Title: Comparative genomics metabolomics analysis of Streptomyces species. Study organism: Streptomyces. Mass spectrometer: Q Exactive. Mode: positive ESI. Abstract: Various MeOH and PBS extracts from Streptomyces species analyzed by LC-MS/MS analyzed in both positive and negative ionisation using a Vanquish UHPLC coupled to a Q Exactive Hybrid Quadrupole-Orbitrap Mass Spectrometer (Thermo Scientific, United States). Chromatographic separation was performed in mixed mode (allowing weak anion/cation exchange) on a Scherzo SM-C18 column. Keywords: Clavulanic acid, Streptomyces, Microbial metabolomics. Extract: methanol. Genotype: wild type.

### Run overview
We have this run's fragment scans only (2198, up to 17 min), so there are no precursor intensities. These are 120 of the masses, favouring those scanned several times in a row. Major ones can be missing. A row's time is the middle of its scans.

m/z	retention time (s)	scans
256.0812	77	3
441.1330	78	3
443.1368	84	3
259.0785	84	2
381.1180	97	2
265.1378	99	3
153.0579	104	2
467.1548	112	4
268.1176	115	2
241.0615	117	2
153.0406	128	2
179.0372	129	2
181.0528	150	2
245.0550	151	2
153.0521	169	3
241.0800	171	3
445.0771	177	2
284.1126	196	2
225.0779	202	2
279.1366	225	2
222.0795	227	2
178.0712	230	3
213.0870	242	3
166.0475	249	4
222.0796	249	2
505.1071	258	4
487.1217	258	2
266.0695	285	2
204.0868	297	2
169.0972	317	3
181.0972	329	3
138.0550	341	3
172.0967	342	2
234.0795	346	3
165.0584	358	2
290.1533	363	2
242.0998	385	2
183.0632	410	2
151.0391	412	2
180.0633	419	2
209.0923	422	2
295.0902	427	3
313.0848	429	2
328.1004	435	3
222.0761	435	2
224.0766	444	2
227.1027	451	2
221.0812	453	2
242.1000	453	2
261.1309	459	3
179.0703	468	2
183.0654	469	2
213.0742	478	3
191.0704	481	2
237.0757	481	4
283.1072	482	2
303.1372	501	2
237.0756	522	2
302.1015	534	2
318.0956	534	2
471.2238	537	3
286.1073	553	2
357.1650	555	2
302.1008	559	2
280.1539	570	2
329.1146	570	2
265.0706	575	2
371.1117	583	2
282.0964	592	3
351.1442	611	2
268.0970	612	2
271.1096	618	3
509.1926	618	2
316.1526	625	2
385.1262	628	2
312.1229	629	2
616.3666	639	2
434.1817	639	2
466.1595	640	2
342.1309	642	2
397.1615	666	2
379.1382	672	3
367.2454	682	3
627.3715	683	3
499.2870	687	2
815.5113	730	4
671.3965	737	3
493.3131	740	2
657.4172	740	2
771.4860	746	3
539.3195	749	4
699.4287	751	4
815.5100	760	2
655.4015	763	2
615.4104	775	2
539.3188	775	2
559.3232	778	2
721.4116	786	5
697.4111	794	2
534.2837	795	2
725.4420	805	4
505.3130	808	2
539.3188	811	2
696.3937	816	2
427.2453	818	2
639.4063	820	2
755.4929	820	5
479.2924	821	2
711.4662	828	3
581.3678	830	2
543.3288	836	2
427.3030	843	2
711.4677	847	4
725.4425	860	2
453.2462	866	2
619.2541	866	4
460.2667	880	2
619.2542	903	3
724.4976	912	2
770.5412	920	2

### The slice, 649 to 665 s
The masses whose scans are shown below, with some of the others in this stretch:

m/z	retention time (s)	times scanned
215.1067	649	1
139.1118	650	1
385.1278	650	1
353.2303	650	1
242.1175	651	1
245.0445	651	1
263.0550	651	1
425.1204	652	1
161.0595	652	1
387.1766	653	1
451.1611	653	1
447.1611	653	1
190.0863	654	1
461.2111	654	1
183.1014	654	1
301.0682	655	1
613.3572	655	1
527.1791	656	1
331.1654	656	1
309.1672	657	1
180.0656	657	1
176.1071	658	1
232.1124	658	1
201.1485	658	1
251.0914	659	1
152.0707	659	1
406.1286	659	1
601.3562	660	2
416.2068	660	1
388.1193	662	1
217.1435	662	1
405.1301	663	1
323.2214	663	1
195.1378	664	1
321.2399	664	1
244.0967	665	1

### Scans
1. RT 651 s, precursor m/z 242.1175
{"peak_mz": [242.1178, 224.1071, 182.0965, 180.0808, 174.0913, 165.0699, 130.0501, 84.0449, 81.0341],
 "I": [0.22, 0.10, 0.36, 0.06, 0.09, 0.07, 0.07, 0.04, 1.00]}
Ion formula C15H16NO2+; adduct and structure open.
Fragment ions:
  81.0341 = C5H5O+
  165.0699 = C13H9+ (loss of C2H7NO2)
  174.0913 = C11H12NO+ (loss of C4H4O)
  180.0808 = C13H10N+ (loss of C2H6O2)
  182.0965 = C13H12N+ (loss of C2H4O2)
  224.1071 = C15H14NO+ (loss of H2O)
  242.1178 = C15H16NO2+ (precursor)

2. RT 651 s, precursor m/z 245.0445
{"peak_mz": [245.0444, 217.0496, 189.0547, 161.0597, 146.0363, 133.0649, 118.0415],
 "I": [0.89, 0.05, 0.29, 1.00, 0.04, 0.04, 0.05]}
Ion formula C13H9O5+; adduct and structure open.
Fragment ions:
  161.0597 = C10H9O2+ (loss of C3O3)
  189.0547 = C11H9O3+ (loss of C2O2)
  217.0496 = C12H9O4+ (loss of CO)
  245.0444 = C13H9O5+ (precursor)

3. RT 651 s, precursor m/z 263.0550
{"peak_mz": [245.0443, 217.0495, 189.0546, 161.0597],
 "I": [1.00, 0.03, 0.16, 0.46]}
Ion C13H11O6+, likely [M+H]+ of C13H10O6; structure open.
Fragment ions:
  161.0597 = C10H9O2+
  189.0546 = C11H9O3+ (loss of C2H2O3)
  245.0443 = C13H9O5+ (loss of H2O)
Chance of each structure for C13H10O6 [M+H]+:
  0.07 2-(4-methoxyphenyl)furan-3,4-dicarboxylic acid, COc1ccc(-c2occ(C(=O)O)c2C(=O)O)cc1
  0.04 COc1cc(O)c2c(=O)oc(C=CC(=O)O)cc2c1
  0.89 none of these

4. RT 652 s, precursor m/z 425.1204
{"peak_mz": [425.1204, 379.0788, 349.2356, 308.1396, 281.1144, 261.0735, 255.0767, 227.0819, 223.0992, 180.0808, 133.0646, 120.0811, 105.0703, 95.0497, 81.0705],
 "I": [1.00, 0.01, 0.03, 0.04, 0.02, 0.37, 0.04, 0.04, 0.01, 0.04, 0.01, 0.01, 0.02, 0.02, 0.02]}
Best ion formula, uncertain: C21H22NaO8+.
Fragment ions:
  81.0705 = C6H9+
  95.0497 = C6H7O+
  105.0703 = C8H9+
  261.0735 = C12H14NaO5+
  425.1204 = C21H22NaO8+ (precursor)

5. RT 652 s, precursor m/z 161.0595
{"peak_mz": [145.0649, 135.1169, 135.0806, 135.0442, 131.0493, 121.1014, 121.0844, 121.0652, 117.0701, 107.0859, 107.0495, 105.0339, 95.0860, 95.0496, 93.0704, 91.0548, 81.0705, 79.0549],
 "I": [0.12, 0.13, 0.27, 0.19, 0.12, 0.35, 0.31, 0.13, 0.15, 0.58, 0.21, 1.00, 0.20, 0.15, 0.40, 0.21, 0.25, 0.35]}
Ion formula C10H9O2+; adduct and structure open.
Fragment ions:
  79.0549 = C6H7+ (loss of C4H2O2)
  91.0548 = C7H7+ (loss of C3H2O2)
  95.0496 = C6H7O+ (loss of C4H2O)
  105.0339 = C7H5O+ (loss of C3H4O)
  107.0495 = C7H7O+ (loss of C3H2O)
  117.0701 = C9H9+ (loss of CO2)
  131.0493 = C9H7O+ (loss of CH2O)
  135.0442 = C8H7O2+ (loss of C2H2)

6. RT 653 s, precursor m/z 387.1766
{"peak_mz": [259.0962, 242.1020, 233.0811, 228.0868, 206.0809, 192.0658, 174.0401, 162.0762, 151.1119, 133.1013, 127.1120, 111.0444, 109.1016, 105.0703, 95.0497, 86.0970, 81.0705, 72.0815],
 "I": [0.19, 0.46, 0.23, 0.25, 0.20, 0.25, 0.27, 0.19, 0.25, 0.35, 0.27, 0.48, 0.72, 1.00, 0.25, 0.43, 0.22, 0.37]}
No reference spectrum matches. Formula: undetermined. By mass alone: 174.0401 C6H8NO5+, 151.1119 C10H15O+, 133.1013 C10H13+, 127.1120 C8H15O+, 111.0444 C6H7O2+, 109.1016 C8H13+, 105.0703 C8H9+, 95.0497 C6H7O+, 86.0970 C5H12N+, 81.0705 C6H9+, 72.0815 C4H10N+. Often a marker: 86.0970 (leucine or isoleucine immonium); isomers are possible.

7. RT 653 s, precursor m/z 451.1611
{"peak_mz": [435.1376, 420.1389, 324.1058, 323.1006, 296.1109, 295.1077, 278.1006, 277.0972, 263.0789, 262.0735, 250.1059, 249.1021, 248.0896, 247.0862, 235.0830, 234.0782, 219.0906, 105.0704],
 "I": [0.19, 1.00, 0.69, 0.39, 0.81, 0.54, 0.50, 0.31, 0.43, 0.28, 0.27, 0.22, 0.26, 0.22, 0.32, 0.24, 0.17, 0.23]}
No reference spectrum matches. Formula: undetermined. By mass alone: 105.0704 C8H9+.

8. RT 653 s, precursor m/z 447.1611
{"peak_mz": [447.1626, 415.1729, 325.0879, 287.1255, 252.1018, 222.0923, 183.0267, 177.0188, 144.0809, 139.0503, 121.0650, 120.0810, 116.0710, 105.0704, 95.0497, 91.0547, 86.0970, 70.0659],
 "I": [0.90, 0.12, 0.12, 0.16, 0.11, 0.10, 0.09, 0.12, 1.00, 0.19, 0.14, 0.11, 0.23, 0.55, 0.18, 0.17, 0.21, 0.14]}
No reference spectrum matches. Tentative formulas, best first: C18H27N2O11+ 0.84. Under C18H27N2O11+: fragments: 325.0879 C10H17N2O10+, 287.1255 C12H19N2O6+, 252.1018 C16H14NO2+, 222.0923 C15H12NO+, 177.0188 C9H5O4+, 144.0809 C10H10N+, 139.0503 C6H7N2O2+, 121.0650 C8H9O+, 120.0810 C8H10N+, 116.0710 C5H10NO2+, 105.0704 C8H9+, 95.0497 C6H7O+, 91.0547 C7H7+, 86.0970 C5H12N+, 70.0659 C4H8N+.

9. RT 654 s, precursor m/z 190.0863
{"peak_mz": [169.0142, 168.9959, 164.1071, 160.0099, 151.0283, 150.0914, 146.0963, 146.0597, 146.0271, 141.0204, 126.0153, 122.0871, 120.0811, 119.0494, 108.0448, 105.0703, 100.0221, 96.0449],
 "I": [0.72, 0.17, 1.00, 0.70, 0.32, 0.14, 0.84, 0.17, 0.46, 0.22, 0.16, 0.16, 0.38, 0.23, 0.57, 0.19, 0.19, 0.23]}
Best ion formula, uncertain: C11H12NO2+. Some main peaks are unassigned, so the spectrum may be mixed.

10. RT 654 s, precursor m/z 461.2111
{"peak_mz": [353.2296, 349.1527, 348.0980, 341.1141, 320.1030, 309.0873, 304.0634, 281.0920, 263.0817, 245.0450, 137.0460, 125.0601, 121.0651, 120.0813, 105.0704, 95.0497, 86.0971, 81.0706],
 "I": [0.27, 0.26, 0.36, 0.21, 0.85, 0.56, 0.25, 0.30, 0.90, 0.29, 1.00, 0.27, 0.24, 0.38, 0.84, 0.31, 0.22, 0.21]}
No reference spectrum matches. Formula: undetermined. By mass alone: 137.0460 C5H5N4O+, 125.0601 C7H9O2+, 121.0651 C8H9O+, 120.0813 C8H10N+, 105.0704 C8H9+, 95.0497 C6H7O+, 86.0971 C5H12N+, 81.0706 C6H9+. Often a marker: 120.0813 (phenylalanine immonium), 86.0971 (leucine or isoleucine immonium); isomers are possible.

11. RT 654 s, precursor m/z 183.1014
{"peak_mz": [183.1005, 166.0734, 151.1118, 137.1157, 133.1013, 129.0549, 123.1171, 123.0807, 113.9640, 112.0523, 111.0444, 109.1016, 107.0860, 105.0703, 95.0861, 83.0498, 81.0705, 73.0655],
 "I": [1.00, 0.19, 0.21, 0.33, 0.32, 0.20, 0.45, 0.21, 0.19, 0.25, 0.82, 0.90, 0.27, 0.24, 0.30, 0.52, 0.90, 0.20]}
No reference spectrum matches. Formula: undetermined. Precursor loses C2H4O2 to 123.0807, C2H2O3 to 109.1016. By mass alone: 151.1118 C10H15O+, 133.1013 C10H13+, 129.0549 C6H9O3+, 123.1171 C9H15+, 123.0807 C8H11O+, 111.0444 C6H7O2+, 109.1016 C8H13+, 107.0860 C8H11+, 105.0703 C8H9+, 95.0861 C7H11+, 83.0498 C5H7O+, 81.0705 C6H9+, 73.0655 C4H9O+.

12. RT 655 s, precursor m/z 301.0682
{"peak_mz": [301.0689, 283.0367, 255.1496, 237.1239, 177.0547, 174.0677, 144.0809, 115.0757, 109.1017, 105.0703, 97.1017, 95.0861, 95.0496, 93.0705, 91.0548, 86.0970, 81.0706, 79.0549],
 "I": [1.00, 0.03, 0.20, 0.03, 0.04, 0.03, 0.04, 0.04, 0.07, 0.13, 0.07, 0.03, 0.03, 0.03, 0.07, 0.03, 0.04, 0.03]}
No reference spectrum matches. Formula: undetermined. By mass alone: 115.0757 C6H11O2+, 105.0703 C8H9+, 97.1017 C7H13+, 95.0861 C7H11+, 95.0496 C6H7O+, 93.0705 C7H9+, 91.0548 C7H7+, 86.0970 C5H12N+, 81.0706 C6H9+, 79.0549 C6H7+. Often a marker: 91.0548 (benzyl or tropylium); isomers are possible.

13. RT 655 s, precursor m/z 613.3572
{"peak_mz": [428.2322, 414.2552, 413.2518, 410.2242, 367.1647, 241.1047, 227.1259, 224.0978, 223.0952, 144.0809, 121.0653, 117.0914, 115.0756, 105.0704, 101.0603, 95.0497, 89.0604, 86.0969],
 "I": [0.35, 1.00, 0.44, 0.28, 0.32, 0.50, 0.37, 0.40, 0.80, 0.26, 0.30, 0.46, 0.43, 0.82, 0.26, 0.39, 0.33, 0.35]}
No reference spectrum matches. Formula: undetermined. By mass alone: 144.0809 C10H10N+, 121.0653 C8H9O+, 117.0914 C6H13O2+, 115.0756 C6H11O2+, 105.0704 C8H9+, 101.0603 C5H9O2+, 95.0497 C6H7O+, 89.0604 C4H9O2+, 86.0969 C5H12N+. Often a marker: 89.0604 (polyethylene glycol unit), 86.0969 (leucine or isoleucine immonium); isomers are possible.

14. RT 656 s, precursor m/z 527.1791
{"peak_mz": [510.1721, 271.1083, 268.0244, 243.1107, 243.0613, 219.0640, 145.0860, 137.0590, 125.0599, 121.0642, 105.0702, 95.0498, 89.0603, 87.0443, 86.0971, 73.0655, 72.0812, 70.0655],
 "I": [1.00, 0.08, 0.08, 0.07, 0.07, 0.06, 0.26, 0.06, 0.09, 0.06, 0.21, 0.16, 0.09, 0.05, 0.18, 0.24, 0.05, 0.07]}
Best ion formula, uncertain: C28H28N2NaO7+. This ion alone may not settle the call.
Fragment ions:
  70.0655 = C4H8N+
  72.0812 = C4H10N+
  73.0655 = C4H9O+
  86.0971 = C5H12N+
  87.0443 = C4H7O2+
  95.0498 = C6H7O+
  105.0702 = C8H9+
  121.0642 = C8H9O+
  125.0599 = C7H9O2+
  145.0860 = C7H13O3+
  219.0640 = C10H12NaO4+
  243.0613 = C9H11N2O6+
  243.1107 = C12H16N2NaO2+
  271.1083 = C15H15N2O3+

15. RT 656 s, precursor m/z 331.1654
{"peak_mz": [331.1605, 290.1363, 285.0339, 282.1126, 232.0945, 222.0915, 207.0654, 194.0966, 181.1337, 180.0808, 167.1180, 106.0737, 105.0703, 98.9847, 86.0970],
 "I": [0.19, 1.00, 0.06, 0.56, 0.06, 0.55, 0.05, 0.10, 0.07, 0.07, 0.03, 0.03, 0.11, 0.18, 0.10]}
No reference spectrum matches. Formula: undetermined. By mass alone: 105.0703 C8H9+, 86.0970 C5H12N+.

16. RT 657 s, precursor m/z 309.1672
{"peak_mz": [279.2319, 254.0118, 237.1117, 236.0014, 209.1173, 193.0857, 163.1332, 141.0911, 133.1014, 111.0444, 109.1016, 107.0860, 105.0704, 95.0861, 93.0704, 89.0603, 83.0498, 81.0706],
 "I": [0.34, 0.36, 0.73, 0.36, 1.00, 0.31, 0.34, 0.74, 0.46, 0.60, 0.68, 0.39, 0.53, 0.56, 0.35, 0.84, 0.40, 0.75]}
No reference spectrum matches. Formula: undetermined. By mass alone: 163.1332 C8H19O3+, 141.0911 C8H13O2+, 133.1014 C10H13+, 111.0444 C6H7O2+, 109.1016 C8H13+, 107.0860 C8H11+, 105.0704 C8H9+, 95.0861 C7H11+, 93.0704 C7H9+, 89.0603 C4H9O2+, 83.0498 C5H7O+, 81.0706 C6H9+. Often a marker: 89.0603 (polyethylene glycol unit); isomers are possible.

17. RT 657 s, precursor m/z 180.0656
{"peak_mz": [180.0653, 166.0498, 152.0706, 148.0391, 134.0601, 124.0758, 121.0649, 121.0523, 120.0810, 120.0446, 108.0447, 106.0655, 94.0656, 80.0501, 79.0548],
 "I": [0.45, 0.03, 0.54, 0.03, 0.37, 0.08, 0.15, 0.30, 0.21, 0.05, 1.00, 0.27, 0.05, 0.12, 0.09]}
Ion formula C9H10NO3+; adduct and structure open.
Fragment ions:
  79.0548 = C6H7+
  80.0501 = C5H6N+
  94.0656 = C6H8N+ (loss of C3H2O3)
  106.0655 = C7H8N+ (loss of C2H2O3)
  108.0447 = C6H6NO+ (loss of C3H4O2)
  120.0446 = C7H6NO+ (loss of C2H4O2)
  121.0523 = C7H7NO+•
  121.0649 = C8H9O+ (loss of CHNO2)
  124.0758 = C7H10NO+ (loss of C2O2)
  134.0601 = C8H8NO+ (loss of CH2O2)
  152.0706 = C8H10NO2+ (loss of CO)
  180.0653 = C9H10NO3+ (precursor)
Chance of each structure:
  0.04 alapyridaine, CC(C(=O)[O-])[n+]1cc(O)ccc1CO as [M+H-H2O]+
  0.04 2-[2-formyl-5-(hydroxymethyl)pyrrol-1-yl]propanoic acid, CC(C(=O)O)n1c(C=O)ccc1CO as [M+H-H2O]+ (in silico)
  0.03 CC1C(=O)OCc2ccc(C=O)n21 as [M+H]+
  0.89 none of these

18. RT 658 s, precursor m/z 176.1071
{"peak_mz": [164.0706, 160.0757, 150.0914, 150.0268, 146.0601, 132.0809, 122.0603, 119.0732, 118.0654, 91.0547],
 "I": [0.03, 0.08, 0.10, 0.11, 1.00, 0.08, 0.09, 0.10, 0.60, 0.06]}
Ion formula C11H14NO+; adduct and structure open.
Fragment ions:
  91.0547 = C7H7+ (loss of C4H7NO)
  118.0654 = C8H8N+ (loss of C3H6O)
  122.0603 = C7H8NO+ (loss of C4H6)
  132.0809 = C9H10N+ (loss of C2H4O)
  146.0601 = C9H8NO+ (loss of C2H6)
  150.0914 = C9H12NO+ (loss of C2H2)
  160.0757 = C10H10NO+ (loss of CH4)

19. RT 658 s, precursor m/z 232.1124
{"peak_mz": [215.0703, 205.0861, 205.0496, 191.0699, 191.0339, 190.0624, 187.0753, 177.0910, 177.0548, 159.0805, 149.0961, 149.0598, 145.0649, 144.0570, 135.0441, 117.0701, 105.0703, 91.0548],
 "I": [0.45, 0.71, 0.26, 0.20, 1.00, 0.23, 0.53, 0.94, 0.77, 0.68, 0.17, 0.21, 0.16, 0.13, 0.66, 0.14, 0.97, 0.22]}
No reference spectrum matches. Formula: undetermined.

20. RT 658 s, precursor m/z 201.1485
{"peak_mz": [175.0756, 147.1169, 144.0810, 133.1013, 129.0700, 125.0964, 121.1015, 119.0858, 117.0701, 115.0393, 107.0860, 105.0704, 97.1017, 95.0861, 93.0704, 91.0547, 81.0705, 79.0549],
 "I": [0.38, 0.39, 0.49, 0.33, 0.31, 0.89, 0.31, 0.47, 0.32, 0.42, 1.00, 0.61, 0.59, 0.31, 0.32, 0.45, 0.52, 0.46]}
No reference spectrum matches. Formula: undetermined. Precursor loses 3 H2O to 147.1169. By mass alone: 125.0964 C8H13O+, 115.0393 C5H7O3+, 97.1017 C7H13+, 95.0861 C7H11+, 81.0705 C6H9+.

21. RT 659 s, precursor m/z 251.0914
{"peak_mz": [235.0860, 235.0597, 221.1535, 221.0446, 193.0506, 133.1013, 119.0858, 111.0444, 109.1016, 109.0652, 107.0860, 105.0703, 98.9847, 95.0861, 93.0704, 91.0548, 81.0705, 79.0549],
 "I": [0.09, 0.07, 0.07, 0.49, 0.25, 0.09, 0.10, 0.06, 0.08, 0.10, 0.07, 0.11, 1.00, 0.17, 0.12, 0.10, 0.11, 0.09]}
Best ion formula, uncertain: C13H15O5+.
Fragment ions:
  79.0549 = C6H7+
  81.0705 = C6H9+
  91.0548 = C7H7+
  93.0704 = C7H9+
  95.0861 = C7H11+
  105.0703 = C8H9+
  107.0860 = C8H11+
  109.0652 = C7H9O+
  111.0444 = C6H7O2+
  119.0858 = C9H11+
  133.1013 = C10H13+
  193.0506 = C10H9O4+ (loss of C3H6O)
  221.0446 = C11H9O5+ (loss of C2H6)

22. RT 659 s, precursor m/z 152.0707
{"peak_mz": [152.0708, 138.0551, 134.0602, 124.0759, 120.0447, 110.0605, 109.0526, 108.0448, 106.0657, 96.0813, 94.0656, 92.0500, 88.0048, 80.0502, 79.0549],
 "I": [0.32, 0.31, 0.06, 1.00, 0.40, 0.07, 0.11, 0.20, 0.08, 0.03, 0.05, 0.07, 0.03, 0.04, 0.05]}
Ion formula C8H10NO2+; adduct and structure open.
Fragment ions:
  79.0549 = C6H7+ (loss of C2H3NO2)
  92.0500 = C6H6N+ (loss of C2H4O2)
  94.0656 = C6H8N+ (loss of C2H2O2)
  106.0657 = C7H8N+ (loss of CH2O2)
  108.0448 = C6H6NO+ (loss of C2H4O)
  109.0526 = C6H7NO+•
  110.0605 = C6H8NO+ (loss of C2H2O)
  120.0447 = C7H6NO+ (loss of CH4O)
  124.0759 = C7H10NO+ (loss of CO)
  134.0602 = C8H8NO+ (loss of H2O)
  138.0551 = C7H8NO2+ (loss of CH2)
  152.0708 = C8H10NO2+ (precursor)

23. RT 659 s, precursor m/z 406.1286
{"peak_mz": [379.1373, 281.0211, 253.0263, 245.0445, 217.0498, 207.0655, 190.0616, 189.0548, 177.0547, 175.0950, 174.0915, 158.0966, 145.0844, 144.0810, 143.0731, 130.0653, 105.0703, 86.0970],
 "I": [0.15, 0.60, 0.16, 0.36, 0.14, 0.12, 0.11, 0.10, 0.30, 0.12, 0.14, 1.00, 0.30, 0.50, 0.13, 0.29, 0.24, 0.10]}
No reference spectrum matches. Formula: undetermined. By mass alone: 158.0966 C11H12N+, 144.0810 C10H10N+, 130.0653 C9H8N+, 105.0703 C8H9+, 86.0970 C5H12N+. Often a marker: 130.0653 (indole methylene); isomers are possible.

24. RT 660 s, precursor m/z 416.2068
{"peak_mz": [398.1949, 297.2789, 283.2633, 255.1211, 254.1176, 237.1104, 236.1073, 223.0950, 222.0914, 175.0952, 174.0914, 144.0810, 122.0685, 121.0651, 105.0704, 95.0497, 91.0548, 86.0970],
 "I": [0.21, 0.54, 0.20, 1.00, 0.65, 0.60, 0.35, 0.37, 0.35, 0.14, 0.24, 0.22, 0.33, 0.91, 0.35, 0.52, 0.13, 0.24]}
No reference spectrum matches. Formula: undetermined. By mass alone: 144.0810 C10H10N+, 121.0651 C8H9O+, 105.0704 C8H9+, 95.0497 C6H7O+, 91.0548 C7H7+, 86.0970 C5H12N+. Often a marker: 86.0970 (leucine or isoleucine immonium); isomers are possible.

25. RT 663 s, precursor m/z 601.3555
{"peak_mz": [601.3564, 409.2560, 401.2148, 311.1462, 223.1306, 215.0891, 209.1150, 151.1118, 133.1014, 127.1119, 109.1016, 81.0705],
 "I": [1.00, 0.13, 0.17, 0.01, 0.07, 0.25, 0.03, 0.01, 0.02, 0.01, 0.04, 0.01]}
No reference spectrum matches. Tentative formulas, best first: C29H54NaO11+ 0.33. By mass alone: 133.1014 C10H13+, 109.1016 C8H13+.

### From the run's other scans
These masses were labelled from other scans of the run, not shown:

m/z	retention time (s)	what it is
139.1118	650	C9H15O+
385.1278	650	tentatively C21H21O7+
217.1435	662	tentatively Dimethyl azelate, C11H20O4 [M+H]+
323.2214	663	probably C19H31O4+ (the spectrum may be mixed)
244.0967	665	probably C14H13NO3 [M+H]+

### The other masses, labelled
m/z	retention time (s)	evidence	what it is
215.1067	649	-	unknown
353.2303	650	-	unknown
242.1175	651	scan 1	C15H16NO2+
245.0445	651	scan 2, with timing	probably [M+H-H2O]+ of the molecule that gives 263.0550 (C13H10O6)
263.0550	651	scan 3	probably C13H10O6 [M+H]+
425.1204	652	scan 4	tentatively C21H22NaO8+
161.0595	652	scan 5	C10H9O2+
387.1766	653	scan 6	unknown
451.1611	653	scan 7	unknown
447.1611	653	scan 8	unknown
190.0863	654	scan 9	tentatively C11H12NO2+ (the spectrum may be mixed)
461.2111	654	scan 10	unknown
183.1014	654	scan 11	unknown
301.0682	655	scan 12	unknown
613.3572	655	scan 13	unknown
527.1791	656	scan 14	tentatively C28H28N2NaO7+
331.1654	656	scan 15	unknown
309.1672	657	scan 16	unknown
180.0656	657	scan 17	C9H10NO3+
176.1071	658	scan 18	C11H14NO+
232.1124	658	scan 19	unknown
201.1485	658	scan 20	unknown
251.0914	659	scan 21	tentatively C13H15O5+
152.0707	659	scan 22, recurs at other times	C8H10NO2+ (perhaps background, or a peak's tail)
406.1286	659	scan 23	unknown
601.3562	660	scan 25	unknown
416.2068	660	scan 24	unknown
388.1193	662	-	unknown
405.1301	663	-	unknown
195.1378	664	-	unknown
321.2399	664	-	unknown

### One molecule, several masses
- At 651 s, 2 masses probably come from one molecule, C13H10O6: 263.0550 [M+H]+ and 245.0445 [M+H-H2O]+.